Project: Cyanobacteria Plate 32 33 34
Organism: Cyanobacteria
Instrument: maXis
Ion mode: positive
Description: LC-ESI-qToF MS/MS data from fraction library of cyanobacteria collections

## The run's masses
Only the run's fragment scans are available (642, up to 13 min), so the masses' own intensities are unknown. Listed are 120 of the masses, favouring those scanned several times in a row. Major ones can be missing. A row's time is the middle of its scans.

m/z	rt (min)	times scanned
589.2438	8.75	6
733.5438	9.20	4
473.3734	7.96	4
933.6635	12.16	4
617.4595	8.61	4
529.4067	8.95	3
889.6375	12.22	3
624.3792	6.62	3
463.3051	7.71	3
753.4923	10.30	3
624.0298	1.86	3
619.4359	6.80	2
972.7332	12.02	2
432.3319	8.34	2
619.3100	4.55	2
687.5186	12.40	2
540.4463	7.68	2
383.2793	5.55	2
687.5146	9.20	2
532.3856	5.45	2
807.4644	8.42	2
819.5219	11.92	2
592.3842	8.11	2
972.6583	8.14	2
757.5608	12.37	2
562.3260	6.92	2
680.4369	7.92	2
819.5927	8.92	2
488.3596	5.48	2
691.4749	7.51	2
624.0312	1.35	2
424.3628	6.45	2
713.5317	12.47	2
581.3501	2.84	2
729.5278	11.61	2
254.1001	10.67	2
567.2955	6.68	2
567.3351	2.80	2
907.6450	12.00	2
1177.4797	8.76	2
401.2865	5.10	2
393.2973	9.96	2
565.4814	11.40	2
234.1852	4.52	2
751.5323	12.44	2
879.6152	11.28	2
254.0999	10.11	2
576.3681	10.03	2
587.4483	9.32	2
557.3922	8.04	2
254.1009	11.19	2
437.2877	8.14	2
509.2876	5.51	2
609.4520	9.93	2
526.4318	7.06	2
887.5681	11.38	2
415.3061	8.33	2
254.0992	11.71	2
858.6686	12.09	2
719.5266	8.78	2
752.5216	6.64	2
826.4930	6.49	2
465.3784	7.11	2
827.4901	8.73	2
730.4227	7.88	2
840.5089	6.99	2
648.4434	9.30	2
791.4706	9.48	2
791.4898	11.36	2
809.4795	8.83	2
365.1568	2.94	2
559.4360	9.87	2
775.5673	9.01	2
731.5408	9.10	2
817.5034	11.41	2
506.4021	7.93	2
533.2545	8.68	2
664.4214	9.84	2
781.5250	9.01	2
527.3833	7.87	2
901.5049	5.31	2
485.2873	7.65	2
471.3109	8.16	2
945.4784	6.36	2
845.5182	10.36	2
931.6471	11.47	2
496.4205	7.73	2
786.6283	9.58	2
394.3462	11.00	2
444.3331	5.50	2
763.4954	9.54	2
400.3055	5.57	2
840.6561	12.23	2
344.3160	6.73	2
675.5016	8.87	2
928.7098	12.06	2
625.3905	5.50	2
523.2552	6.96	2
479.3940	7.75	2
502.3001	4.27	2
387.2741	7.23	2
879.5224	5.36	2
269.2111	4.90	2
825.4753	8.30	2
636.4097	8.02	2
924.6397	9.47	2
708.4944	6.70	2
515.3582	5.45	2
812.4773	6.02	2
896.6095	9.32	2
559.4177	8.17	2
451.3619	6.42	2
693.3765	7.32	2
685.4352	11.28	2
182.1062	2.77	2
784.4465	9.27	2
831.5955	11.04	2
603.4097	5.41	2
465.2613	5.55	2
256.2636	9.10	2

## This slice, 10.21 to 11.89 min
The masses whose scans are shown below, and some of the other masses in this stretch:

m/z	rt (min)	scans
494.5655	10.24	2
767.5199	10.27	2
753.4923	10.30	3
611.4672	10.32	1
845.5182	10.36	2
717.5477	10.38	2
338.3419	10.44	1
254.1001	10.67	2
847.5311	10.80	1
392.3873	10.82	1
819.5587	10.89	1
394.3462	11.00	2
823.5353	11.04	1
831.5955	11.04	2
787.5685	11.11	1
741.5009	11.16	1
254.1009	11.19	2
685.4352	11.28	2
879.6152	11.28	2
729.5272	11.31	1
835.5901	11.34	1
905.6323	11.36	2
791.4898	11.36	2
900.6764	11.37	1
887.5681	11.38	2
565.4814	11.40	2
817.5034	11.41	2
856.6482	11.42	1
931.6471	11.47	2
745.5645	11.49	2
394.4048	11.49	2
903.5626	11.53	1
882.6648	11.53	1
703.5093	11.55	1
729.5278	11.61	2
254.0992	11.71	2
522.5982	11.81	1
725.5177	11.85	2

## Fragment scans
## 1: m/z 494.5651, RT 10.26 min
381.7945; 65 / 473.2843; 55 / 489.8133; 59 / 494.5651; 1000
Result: Best ion formula, uncertain: C34H72N+. A better scan would help confirm this.

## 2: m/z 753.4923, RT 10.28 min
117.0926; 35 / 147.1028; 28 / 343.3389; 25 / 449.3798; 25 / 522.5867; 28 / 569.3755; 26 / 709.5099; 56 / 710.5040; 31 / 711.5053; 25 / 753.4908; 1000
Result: Best ion formula, uncertain: C38H74O12P+. A better scan would help confirm this.

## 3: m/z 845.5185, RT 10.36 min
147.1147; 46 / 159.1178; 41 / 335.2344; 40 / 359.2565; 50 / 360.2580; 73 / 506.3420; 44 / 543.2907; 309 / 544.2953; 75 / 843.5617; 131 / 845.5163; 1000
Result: Best ion formula, uncertain: C49H74NaO10+.
Peaks: m/z 159.1178 C12H15+; m/z 543.2907 C29H44NaO8+; m/z 845.5163 C49H74NaO10+ precursor

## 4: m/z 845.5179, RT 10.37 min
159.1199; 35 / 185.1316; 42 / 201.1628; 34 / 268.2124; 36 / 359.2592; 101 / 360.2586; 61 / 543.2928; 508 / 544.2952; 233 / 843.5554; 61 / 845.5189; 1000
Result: Best ion formula, uncertain: C49H74NaO10+. Class: Glycerolipids.
Peaks: m/z 185.1316 C14H17+; m/z 201.1628 C15H21+; m/z 359.2592 C23H35O3+; m/z 845.5189 C49H74NaO10+ precursor

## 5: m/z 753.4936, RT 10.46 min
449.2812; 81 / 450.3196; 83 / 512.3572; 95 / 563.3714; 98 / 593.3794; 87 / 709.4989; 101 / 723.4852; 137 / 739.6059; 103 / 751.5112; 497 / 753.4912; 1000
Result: Best ion formula, uncertain: C38H74O12P+. A better scan would help confirm this.

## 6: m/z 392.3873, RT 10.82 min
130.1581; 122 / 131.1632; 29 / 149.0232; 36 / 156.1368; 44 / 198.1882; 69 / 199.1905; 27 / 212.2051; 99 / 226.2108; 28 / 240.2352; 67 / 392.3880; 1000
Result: Best ion formula, uncertain: C26H50NO+. A better scan would help confirm this.

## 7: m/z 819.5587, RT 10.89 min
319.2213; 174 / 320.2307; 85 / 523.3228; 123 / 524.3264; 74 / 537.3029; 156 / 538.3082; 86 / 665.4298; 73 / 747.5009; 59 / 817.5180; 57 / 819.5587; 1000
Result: Formula: undetermined. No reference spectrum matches.

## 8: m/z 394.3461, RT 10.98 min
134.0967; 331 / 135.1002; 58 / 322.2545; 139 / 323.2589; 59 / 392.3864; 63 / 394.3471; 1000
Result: [M+H]+ of C28H43N, probably DODPA, CC(C)(C)CC(C)(C)c1ccc(Nc2ccc(C(C)(C)CC(C)(C)C)cc2)cc1. Class: Benzene and substituted derivatives.
Peaks: m/z 134.0967 C9H12N+; m/z 322.2545 C23H32N+; m/z 394.3471 C28H44N+ precursor
Possible structures for C28H43N [M+H]+ (probability): DODPA, CC(C)(C)CC(C)(C)c1ccc(Nc2ccc(C(C)(C)CC(C)(C)C)cc2)cc1: 70%; CCCCCC(C)(C)c1ccc(Nc2ccc(C(C)(C)CCCCC)cc2)cc1: 12%; CCC(C)(C)C(C)(C)c1ccc(Nc2ccc(C(C)(C)C(C)(C)CC)cc2)cc1: 4%; none of these: 14%

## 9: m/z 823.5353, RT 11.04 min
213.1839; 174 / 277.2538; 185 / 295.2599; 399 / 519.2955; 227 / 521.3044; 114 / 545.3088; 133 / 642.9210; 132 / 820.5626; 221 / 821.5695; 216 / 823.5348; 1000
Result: Formula: undetermined. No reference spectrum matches.

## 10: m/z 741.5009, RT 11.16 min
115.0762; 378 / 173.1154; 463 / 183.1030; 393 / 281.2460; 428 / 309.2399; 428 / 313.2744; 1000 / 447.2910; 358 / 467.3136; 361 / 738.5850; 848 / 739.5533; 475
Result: Small ions: 115.0762 C6H11O2+. Formula: undetermined. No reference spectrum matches.

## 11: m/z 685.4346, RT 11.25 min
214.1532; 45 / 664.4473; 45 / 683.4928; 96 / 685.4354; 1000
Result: Best ion formula, uncertain: C42H63NaO4P+. Another ion of the same compound would help confirm this.

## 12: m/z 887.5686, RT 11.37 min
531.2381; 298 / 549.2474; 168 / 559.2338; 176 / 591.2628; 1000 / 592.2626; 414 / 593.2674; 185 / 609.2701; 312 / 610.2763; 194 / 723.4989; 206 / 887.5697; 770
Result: Best ion formula, uncertain: C55H75N4O6+. Class: Tetrapyrroles and derivatives. A better scan would help confirm this.
Peaks: m/z 531.2381 C33H31N4O3+; m/z 549.2474 C33H33N4O4+; m/z 559.2338 C34H31N4O4+; m/z 591.2628 C35H35N4O5+; m/z 609.2701 C35H37N4O6+; m/z 610.2763 C35H38N4O6+•; m/z 887.5697 C55H75N4O6+ precursor
Possible structures for C55H74N4O6 [M+H]+ (probability): Bacteriochlorophyll B, CC=C1c2cc3[nH]c4c(c3C)C(=O)C(C(=O)OC)c4c3nc(cc4[nH]c(cc(n2)C1C)c(C(C)=O)c4C)C(C)C3CCC(=O)OCC=C(C)CCCC(C)CCCC(C)CCCC(C)C: 13%; C=Cc1c(=CO)c2cc3nc(c4c5nc(cc6[nH]c(cc1[nH]2)c(C)c6CC)=C(C)C5=C(O)C4C(=O)OC)C(CCC(=O)OCC=C(C)CCCC(C)CCCC(C)CCCC(C)C)C3C: 4%; C=Cc1c2[nH]c(c1C)C=C1NC(=C3c4[nH]c(c(C)c4C(=O)C3C(=O)OC)C=c3[nH]c(c(C=O)c3CC)=C2)C(CCC(=O)OCC=C(C)CCCC(C)CCCC(C)CCCC(C)C)C1C: 3%; none of these: 80%

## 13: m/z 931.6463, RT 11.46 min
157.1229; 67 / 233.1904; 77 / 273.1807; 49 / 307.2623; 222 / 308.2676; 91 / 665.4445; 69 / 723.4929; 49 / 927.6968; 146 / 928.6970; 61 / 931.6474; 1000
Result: Small ions: 157.1229 C9H17O2+. Formula: undetermined. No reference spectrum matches.

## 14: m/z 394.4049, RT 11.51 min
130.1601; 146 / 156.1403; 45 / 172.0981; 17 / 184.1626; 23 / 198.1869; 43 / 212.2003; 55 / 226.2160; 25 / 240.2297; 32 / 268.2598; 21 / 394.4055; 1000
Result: Ion formula C26H52NO+; adduct and structure open. A better scan would help confirm this.

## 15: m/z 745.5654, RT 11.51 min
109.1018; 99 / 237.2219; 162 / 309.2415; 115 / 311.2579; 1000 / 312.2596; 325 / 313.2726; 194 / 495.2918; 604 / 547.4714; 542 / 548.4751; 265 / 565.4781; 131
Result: Small ions: 109.1018 C8H13+. Formula: undetermined. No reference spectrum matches.

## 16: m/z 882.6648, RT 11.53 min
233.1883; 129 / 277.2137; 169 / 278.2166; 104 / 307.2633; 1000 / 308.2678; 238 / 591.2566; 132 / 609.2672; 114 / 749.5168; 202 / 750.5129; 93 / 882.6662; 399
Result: Formula: undetermined. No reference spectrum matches.

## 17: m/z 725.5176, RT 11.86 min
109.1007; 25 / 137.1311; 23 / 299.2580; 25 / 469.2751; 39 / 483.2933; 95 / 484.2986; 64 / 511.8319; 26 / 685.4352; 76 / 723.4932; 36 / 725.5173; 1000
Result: Small ions: 109.1007 C8H13+. Formula: undetermined. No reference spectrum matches.

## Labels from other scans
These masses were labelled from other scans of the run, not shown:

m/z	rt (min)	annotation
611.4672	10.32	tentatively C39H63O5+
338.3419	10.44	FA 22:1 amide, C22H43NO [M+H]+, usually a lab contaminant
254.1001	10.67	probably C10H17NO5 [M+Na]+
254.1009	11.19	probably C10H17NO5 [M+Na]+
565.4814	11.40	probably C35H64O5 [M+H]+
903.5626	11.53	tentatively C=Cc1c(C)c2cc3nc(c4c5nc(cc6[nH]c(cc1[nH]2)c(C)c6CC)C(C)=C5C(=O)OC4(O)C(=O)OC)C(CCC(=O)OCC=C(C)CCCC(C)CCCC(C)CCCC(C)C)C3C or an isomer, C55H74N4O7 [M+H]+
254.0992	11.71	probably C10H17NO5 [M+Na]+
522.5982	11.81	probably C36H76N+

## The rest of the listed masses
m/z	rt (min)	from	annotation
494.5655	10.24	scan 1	tentatively C34H72N+
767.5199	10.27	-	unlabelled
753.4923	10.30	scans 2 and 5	tentatively C38H74O12P+
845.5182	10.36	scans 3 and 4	tentatively C49H74NaO10+
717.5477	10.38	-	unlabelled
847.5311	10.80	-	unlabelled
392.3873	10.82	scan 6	tentatively C26H50NO+
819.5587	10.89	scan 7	unlabelled
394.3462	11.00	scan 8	likely DODPA, C28H43N [M+H]+, usually a lab contaminant
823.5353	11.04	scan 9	unlabelled
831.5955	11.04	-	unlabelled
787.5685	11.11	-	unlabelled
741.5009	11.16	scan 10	unlabelled
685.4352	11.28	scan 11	tentatively C42H63NaO4P+
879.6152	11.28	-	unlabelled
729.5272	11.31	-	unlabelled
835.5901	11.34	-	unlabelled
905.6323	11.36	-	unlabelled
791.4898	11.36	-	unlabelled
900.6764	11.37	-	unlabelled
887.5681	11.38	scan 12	tentatively C55H75N4O6+
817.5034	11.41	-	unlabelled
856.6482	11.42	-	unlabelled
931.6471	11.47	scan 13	unlabelled
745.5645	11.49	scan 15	unlabelled
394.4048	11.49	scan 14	probably C26H52NO+
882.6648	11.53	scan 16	unlabelled
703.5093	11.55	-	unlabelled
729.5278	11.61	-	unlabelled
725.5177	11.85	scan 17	unlabelled